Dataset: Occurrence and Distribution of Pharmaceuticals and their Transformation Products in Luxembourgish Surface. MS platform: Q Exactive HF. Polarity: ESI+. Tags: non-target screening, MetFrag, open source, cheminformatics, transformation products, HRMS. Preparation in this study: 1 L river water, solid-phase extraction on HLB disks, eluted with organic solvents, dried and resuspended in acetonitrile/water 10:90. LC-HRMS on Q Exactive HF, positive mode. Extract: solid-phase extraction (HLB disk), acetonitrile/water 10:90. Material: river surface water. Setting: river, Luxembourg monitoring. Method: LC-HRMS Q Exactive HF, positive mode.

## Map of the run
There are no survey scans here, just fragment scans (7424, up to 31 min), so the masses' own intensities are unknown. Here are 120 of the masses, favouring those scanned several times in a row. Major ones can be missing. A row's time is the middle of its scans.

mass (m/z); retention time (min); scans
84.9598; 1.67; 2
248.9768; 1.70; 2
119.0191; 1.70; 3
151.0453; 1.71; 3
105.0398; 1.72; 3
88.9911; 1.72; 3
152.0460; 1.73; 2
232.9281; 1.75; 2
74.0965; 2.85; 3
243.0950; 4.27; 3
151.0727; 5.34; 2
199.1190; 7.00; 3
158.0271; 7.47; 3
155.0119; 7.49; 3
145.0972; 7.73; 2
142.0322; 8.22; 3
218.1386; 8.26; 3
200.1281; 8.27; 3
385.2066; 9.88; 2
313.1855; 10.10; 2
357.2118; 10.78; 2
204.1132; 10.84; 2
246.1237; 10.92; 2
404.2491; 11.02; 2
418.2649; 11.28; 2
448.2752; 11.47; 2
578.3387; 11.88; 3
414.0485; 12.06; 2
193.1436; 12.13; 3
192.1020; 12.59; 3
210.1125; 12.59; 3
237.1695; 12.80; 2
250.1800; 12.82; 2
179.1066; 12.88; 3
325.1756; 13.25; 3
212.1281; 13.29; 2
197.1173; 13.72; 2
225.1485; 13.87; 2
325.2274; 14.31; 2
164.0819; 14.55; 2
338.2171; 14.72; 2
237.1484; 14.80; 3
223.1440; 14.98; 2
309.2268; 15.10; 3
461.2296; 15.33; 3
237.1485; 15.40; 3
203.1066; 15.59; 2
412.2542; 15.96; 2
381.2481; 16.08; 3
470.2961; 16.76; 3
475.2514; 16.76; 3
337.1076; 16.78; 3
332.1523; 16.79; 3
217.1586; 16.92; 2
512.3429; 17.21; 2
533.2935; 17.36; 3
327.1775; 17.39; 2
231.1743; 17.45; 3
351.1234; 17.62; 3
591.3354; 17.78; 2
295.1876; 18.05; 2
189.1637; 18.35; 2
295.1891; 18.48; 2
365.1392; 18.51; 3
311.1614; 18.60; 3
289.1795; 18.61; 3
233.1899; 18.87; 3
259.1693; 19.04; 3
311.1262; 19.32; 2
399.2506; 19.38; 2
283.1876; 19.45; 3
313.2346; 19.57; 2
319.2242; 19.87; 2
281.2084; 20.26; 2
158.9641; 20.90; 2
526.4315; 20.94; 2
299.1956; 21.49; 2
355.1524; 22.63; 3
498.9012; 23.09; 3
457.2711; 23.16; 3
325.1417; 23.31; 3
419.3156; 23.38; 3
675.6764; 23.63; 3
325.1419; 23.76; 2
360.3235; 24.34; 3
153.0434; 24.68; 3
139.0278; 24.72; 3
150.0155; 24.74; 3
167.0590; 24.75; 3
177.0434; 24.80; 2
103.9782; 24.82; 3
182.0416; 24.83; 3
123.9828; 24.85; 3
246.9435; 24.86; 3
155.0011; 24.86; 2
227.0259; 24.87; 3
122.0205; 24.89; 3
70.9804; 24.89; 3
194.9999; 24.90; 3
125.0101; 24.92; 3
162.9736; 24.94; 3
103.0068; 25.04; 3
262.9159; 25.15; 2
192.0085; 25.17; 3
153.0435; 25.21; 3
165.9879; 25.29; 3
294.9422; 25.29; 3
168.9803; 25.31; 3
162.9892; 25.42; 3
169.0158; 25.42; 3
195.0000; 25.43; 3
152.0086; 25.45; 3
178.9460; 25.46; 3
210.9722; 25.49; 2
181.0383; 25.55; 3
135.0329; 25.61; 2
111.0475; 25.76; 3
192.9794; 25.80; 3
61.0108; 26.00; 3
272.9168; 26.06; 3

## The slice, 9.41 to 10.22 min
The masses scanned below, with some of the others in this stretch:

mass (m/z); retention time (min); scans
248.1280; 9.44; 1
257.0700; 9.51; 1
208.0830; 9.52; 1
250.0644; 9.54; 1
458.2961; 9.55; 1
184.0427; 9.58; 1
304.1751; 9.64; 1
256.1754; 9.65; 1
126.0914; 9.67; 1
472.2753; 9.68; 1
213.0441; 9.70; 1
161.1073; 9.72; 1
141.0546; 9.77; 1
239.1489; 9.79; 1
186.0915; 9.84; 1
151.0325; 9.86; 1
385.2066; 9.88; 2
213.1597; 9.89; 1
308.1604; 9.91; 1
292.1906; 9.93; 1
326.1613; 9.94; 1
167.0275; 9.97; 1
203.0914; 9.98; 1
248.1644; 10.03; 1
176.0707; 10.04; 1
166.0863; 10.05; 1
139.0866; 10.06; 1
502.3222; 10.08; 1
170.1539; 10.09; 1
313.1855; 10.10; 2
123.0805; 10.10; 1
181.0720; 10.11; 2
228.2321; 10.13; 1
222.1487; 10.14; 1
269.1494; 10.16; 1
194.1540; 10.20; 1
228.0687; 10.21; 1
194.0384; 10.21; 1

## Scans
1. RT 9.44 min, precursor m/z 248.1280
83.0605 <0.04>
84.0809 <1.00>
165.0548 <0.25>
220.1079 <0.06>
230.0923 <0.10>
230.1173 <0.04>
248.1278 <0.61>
Ion formula probably C14H18NO3+.
Fragment ions:
  84.0809 = C5H10N+
  165.0548 = C9H9O3+ (loss of C5H9N)
  230.1173 = C14H16NO2+ (loss of H2O)
  248.1278 = C14H18NO3+ (precursor)

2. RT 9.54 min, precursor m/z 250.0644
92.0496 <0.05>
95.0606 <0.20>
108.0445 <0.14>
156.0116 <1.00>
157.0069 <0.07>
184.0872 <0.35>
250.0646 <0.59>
Level 2: Sulfapyridine | C11H11N3O2S | [M+H]+ | Nc1ccc(S(=O)(=O)Nc2ccccn2)cc1. Class: Benzene and substituted derivatives.
Fragment ions:
  92.0496 = C6H6N+ (*c1ccc(N)cc1)
  95.0606 = C5H7N2+ (*Nc1ccccn1)
  108.0445 = C6H6NO+
  156.0116 = C6H6NO2S+ (*S(=O)(=O)c1ccc(N)cc1)
  157.0069 = C5H5N2O2S+ (*S(=O)(=O)Nc1ccccn1)
  184.0872 = C11H10N3+ (loss of H2O2S)
  250.0646 = C11H12N3O2S+ (precursor)

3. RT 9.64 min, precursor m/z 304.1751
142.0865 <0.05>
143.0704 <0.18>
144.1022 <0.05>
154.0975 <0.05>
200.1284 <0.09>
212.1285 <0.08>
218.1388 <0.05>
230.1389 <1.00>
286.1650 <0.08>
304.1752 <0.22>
Ion C14H26NO6+, likely [M+H]+ of C14H25NO6; structure open. Class: Carboxylic acids and derivatives.
Fragment ions:
  142.0865 = C7H12NO2+
  143.0704 = C7H11O3+
  144.1022 = C7H14NO2+
  200.1284 = C10H18NO3+
  212.1285 = C11H18NO3+ (loss of C3H8O3)
  218.1388 = C10H20NO4+ (loss of C4H6O2)
  230.1389 = C11H20NO4+ (loss of C3H6O2)
  286.1650 = C14H24NO5+ (loss of H2O)
  304.1752 = C14H26NO6+ (precursor)

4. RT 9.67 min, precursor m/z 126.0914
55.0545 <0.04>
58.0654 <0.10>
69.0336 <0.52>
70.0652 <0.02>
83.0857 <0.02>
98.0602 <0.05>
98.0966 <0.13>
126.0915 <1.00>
Ion formula C7H12NO+; adduct and structure open.
Fragment ions:
  55.0545 = C4H7+ (loss of C3H5NO)
  58.0654 = C3H8N+ (loss of C4H4O)
  69.0336 = C4H5O+ (loss of C3H7N)
  70.0652 = C4H8N+ (loss of C3H4O)
  83.0857 = C6H11+ (loss of HNCO)
  98.0602 = C5H8NO+ (loss of C2H4)
  98.0966 = C6H12N+ (loss of CO)
  126.0915 = C7H12NO+ (precursor)

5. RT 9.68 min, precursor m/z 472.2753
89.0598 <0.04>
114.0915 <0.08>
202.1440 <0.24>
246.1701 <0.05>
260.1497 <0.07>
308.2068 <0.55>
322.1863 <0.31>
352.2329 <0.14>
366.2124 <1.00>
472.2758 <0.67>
Ion formula probably C20H42NO11+.
Fragment ions:
  89.0598 = C4H9O2+
  114.0915 = C6H12NO+
  202.1440 = C10H20NO3+
  246.1701 = C12H24NO4+
  308.2068 = C14H30NO6+
  322.1863 = C14H28NO7+
  352.2329 = C16H34NO7+
  366.2124 = C16H32NO8+
  472.2758 = C20H42NO11+ (precursor)

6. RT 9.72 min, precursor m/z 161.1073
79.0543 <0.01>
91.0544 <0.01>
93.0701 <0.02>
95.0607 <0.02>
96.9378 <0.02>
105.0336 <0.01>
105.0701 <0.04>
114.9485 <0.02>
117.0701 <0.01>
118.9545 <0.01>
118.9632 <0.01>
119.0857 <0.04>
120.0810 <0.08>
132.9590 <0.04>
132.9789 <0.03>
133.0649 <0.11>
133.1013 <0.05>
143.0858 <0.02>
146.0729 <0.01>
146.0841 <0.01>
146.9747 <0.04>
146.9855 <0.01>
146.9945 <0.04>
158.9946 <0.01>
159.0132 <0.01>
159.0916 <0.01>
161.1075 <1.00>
Ion formula probably C10H13N2+.

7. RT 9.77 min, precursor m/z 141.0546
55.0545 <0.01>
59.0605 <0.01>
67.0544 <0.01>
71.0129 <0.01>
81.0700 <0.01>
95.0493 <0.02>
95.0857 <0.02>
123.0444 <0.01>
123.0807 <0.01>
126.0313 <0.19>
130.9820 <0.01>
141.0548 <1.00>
Ion C7H9O3+, likely [M+H]+ of C7H8O3; structure open. Class: Pyrans.
Fragment ions:
  55.0545 = C4H7+ (loss of C3H2O3)
  67.0544 = C5H7+ (loss of C2H2O3)
  71.0129 = C3H3O2+ (loss of C4H6O)
  95.0493 = C6H7O+ (loss of CH2O2)
  123.0444 = C7H7O2+ (loss of H2O)
  126.0313 = C6H6O3+•
  141.0548 = C7H9O3+ (precursor)
Ranked candidates for C7H8O3 [M+H]+:
  Ethyl maltol, CCc1occc(=O)c1O (38%)
  3-ethyl-5-hydroxypyran-4-one, CCc1cocc(O)c1=O (9%)
  2,6-dihydroxy-4-methylcyclohexa-2,5-dien-1-one, CC1C=C(O)C(=O)C(O)=C1 (5%)
  3-Methoxycatechol, COc1cccc(O)c1O (4%)
  something else (44%)

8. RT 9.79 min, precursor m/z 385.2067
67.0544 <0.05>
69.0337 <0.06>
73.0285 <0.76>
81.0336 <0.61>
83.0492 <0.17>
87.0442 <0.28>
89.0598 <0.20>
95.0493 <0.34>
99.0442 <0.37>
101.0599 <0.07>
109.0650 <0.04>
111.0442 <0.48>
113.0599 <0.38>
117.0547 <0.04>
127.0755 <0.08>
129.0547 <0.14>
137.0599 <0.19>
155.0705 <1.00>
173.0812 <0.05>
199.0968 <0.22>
Ion C16H33O10+, likely [M+H]+ of C16H32O10; structure open.
Fragment ions:
  67.0544 = C5H7+
  69.0337 = C4H5O+
  73.0285 = C3H5O2+
  81.0336 = C5H5O+
  83.0492 = C5H7O+
  87.0442 = C4H7O2+
  89.0598 = C4H9O2+
  95.0493 = C6H7O+
  99.0442 = C5H7O2+
  101.0599 = C5H9O2+
  109.0650 = C7H9O+
  111.0442 = C6H7O2+
  113.0599 = C6H9O2+
  117.0547 = C5H9O3+
  127.0755 = C7H11O2+
  129.0547 = C6H9O3+
  137.0599 = C8H9O2+
  155.0705 = C8H11O3+
  173.0812 = C8H13O4+
  199.0968 = C10H15O4+

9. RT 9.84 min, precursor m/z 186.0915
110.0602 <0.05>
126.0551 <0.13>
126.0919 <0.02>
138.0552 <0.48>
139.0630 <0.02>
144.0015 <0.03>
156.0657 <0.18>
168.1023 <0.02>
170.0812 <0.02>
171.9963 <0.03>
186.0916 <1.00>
Unassigned.

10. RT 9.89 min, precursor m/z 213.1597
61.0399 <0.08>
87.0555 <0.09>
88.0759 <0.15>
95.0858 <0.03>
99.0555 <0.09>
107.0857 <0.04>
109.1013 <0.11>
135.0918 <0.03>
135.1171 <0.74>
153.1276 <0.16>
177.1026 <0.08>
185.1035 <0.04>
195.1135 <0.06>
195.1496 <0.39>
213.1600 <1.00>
Ion formula C11H21N2O2+; adduct and structure open.
Fragment ions:
  87.0555 = C3H7N2O+
  88.0759 = C4H10NO+
  95.0858 = C7H11+
  99.0555 = C4H7N2O+
  107.0857 = C8H11+
  109.1013 = C8H13+
  135.0918 = C8H11N2+
  135.1171 = C10H15+ (loss of CH6N2O2)
  153.1276 = C10H17O+ (loss of CH4N2O)
  195.1496 = C11H19N2O+ (loss of H2O)
  213.1600 = C11H21N2O2+ (precursor)

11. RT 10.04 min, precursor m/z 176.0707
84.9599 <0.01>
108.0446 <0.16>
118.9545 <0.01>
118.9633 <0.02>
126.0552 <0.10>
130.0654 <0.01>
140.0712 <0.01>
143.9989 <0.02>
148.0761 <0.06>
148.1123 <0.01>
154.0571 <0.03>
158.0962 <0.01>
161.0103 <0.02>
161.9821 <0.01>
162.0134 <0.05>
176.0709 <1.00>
Ion formula C10H10NO2+; adduct and structure open.
Fragment ions:
  108.0446 = C6H6NO+ (loss of C4H4O)
  126.0552 = C6H8NO2+ (loss of C4H2)
  130.0654 = C9H8N+ (loss of CH2O2)
  148.0761 = C9H10NO+ (loss of CO)
  176.0709 = C10H10NO2+ (precursor)

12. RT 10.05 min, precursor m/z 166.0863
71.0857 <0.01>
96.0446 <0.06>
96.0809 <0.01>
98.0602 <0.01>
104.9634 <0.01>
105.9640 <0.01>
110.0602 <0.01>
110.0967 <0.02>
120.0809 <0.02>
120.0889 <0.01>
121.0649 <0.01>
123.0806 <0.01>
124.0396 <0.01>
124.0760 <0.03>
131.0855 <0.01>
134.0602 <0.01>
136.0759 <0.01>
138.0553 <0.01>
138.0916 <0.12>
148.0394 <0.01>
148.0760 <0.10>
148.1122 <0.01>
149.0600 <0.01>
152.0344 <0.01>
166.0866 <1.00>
Ion formula C9H12NO2+; adduct and structure open.
Fragment ions:
  96.0446 = C5H6NO+ (loss of C4H6O)
  96.0809 = C6H10N+ (loss of C3H2O2)
  98.0602 = C5H8NO+ (loss of C4H4O)
  110.0602 = C6H8NO+ (loss of C3H4O)
  110.0967 = C7H12N+ (loss of C2O2)
  120.0809 = C8H10N+ (loss of CH2O2)
  121.0649 = C8H9O+ (loss of CH3NO)
  123.0806 = C8H11O+ (loss of HNCO)
  124.0396 = C6H6NO2+ (loss of C3H6)
  124.0760 = C7H10NO+ (loss of C2H2O)
  134.0602 = C8H8NO+ (loss of CH4O)
  136.0759 = C8H10NO+ (loss of CH2O)
  138.0553 = C7H8NO2+ (loss of C2H4)
  138.0916 = C8H12NO+ (loss of CO)
  148.0760 = C9H10NO+ (loss of H2O)
  149.0600 = C9H9O2+ (loss of NH3)
  166.0866 = C9H12NO2+ (precursor)

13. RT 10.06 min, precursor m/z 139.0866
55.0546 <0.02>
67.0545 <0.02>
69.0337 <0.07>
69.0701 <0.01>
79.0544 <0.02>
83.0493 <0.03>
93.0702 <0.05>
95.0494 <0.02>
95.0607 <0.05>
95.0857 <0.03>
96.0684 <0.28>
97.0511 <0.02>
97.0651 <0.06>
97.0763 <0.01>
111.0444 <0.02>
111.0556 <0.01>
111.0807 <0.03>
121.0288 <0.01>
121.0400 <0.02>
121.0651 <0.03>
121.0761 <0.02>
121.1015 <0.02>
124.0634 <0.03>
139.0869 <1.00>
Ion formula C7H11N2O+; adduct and structure open.
Fragment ions:
  55.0546 = C4H7+ (loss of C3H4N2O)
  67.0545 = C5H7+ (loss of C2H4N2O)
  69.0337 = C4H5O+ (loss of C3H6N2)
  69.0701 = C5H9+ (loss of C2H2N2O)
  79.0544 = C6H7+ (loss of CH4N2O)
  83.0493 = C5H7O+ (loss of C2H4N2)
  95.0494 = C6H7O+ (loss of CH4N2)
  95.0607 = C5H7N2+ (loss of C2H4O)
  97.0651 = C6H9O+ (loss of CH2N2)
  97.0763 = C5H9N2+ (loss of C2H2O)
  111.0556 = C5H7N2O+ (loss of C2H4)
  121.0761 = C7H9N2+ (loss of H2O)
  139.0869 = C7H11N2O+ (precursor)

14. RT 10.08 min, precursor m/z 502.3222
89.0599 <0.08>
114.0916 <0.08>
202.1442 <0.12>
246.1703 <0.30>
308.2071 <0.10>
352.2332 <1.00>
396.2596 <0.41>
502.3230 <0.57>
Ion C22H48NO11+, likely [M+H]+ of C22H47NO11; structure open. Class: Benzene and substituted derivatives.
Fragment ions:
  89.0599 = C4H9O2+
  114.0916 = C6H12NO+
  202.1442 = C10H20NO3+
  246.1703 = C12H24NO4+
  308.2071 = C14H30NO6+
  352.2332 = C16H34NO7+
  396.2596 = C18H38NO8+
  502.3230 = C22H48NO11+ (precursor)
Ranked candidates for C22H47NO11 [M+H]+:
  OCCOCCOCCOCCN(CCOCCOCCO)CCOCCOCCOCCO (in silico) (16%)
  OCCOCCOCCOCCOCCNCCOCCOCCOCCOCCOCCO (4%)
  something else (80%)

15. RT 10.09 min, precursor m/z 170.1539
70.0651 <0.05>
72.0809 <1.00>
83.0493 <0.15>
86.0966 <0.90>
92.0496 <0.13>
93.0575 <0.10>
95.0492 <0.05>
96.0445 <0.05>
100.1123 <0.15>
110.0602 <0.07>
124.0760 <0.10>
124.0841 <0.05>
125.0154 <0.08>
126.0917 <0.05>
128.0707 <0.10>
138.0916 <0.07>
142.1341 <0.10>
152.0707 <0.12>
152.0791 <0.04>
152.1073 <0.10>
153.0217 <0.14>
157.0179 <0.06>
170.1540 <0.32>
Ion formula C10H20NO+; adduct and structure open.
Fragment ions:
  70.0651 = C4H8N+
  72.0809 = C4H10N+ (loss of C6H10O)
  83.0493 = C5H7O+ (loss of C5H13N)
  86.0966 = C5H12N+ (loss of C5H8O)
  100.1123 = C6H14N+ (loss of C4H6O)
  126.0917 = C7H12NO+ (loss of C3H8)
  170.1540 = C10H20NO+ (precursor)
Ranked candidates for C10H19NO [M+H]+:
  CC=C(C)C(=O)NCC(C)CC (in silico) (5%)
  3-methyl-N-(3-methylbutyl)but-2-enamide, CC(C)=CC(=O)NCCC(C)C (4%)
  CCC(C)CNC(=O)C=C(C)C (in silico) (4%)
  something else (87%)

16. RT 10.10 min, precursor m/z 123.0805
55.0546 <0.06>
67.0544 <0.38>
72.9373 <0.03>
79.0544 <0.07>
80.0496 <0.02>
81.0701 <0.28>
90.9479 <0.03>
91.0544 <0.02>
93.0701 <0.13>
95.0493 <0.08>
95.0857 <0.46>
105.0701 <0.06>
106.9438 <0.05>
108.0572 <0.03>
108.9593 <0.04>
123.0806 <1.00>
Ion C8H11O+, likely [M+H]+ of C8H10O; structure open. Class: Phenols.
Fragment ions:
  55.0546 = C4H7+ (loss of C4H4O)
  67.0544 = C5H7+ (loss of C3H4O)
  79.0544 = C6H7+ (loss of C2H4O)
  81.0701 = C6H9+ (loss of C2H2O)
  91.0544 = C7H7+ (loss of CH4O)
  93.0701 = C7H9+ (loss of CH2O)
  95.0493 = C6H7O+ (loss of C2H4)
  95.0857 = C7H11+ (loss of CO)
  105.0701 = C8H9+ (loss of H2O)
  123.0806 = C8H11O+ (precursor)
Ranked candidates for C8H10O [M+H]+:
  3,4-Xylenol, Cc1ccc(O)cc1C (6%)
  2-Methylbenzyl alcohol, Cc1ccccc1CO (4%)
  2,4-dimethylphenol, Cc1ccc(O)c(C)c1 (4%)
  4-Ethylphenol, CCc1ccc(O)cc1 (4%)
  2,6-Xylenol, Cc1cccc(C)c1O (4%)
  something else (78%)

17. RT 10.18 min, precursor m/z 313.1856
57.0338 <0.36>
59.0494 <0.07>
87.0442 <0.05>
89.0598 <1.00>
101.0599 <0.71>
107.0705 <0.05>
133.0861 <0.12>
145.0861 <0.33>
Ion C13H29O8+, likely [M+H]+ of C13H28O8; structure open. Class: Glycerolipids.
Fragment ions:
  57.0338 = C3H5O+
  59.0494 = C3H7O+
  87.0442 = C4H7O2+
  89.0598 = C4H9O2+
  101.0599 = C5H9O2+
  107.0705 = C4H11O3+
  133.0861 = C6H13O3+
  145.0861 = C7H13O3+
Ranked candidates for C13H28O8 [M+H]+:
  OCCOCCOCCOCC(O)COCCOCCO (in silico) (13%)
  OCCOCCOCCOCC(CO)OCCOCCO (8%)
  OCCOCCOCC(COCCO)OCCOCCO (4%)
  pentaerythritol ethoxylate (3/4 EO/OH), OCCOCC(COCCO)(COCCO)COCCO (3%)
  something else (72%)

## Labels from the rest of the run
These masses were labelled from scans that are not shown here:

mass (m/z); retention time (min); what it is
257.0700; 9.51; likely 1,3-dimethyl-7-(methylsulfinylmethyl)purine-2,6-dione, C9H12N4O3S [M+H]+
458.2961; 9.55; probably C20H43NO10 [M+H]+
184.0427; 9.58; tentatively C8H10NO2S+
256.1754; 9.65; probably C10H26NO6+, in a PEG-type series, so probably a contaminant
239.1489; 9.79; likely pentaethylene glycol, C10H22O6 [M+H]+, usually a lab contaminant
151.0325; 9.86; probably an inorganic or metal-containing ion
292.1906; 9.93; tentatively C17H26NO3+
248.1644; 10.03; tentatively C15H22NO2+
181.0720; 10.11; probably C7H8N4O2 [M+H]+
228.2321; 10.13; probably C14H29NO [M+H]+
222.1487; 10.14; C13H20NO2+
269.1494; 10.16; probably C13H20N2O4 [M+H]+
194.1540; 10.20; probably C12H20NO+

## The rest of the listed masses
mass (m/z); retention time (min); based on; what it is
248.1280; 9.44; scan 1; tentatively C14H18NO3+
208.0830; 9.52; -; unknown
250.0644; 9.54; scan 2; putatively Sulfapyridine, C11H11N3O2S [M+H]+, often an added standard
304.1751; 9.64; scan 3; probably C14H25NO6 [M+H]+
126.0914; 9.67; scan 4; C7H12NO+
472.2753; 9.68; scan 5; tentatively C20H42NO11+
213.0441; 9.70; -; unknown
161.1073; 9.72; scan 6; tentatively C10H13N2+
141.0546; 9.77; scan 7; probably C7H8O3 [M+H]+
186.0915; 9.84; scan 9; unknown
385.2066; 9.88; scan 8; probably C16H32O10 [M+H]+
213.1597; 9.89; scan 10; C11H21N2O2+
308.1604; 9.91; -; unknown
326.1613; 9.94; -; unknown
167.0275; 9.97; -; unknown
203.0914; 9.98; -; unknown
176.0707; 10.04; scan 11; C10H10NO2+
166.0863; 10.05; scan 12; C9H12NO2+
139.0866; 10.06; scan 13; C7H11N2O+
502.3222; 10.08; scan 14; probably C22H47NO11 [M+H]+
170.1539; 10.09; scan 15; C10H20NO+
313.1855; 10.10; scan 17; probably C13H28O8 [M+H]+
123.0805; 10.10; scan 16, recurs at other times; probably C8H10O [M+H]+ (perhaps background, or a peak's tail)
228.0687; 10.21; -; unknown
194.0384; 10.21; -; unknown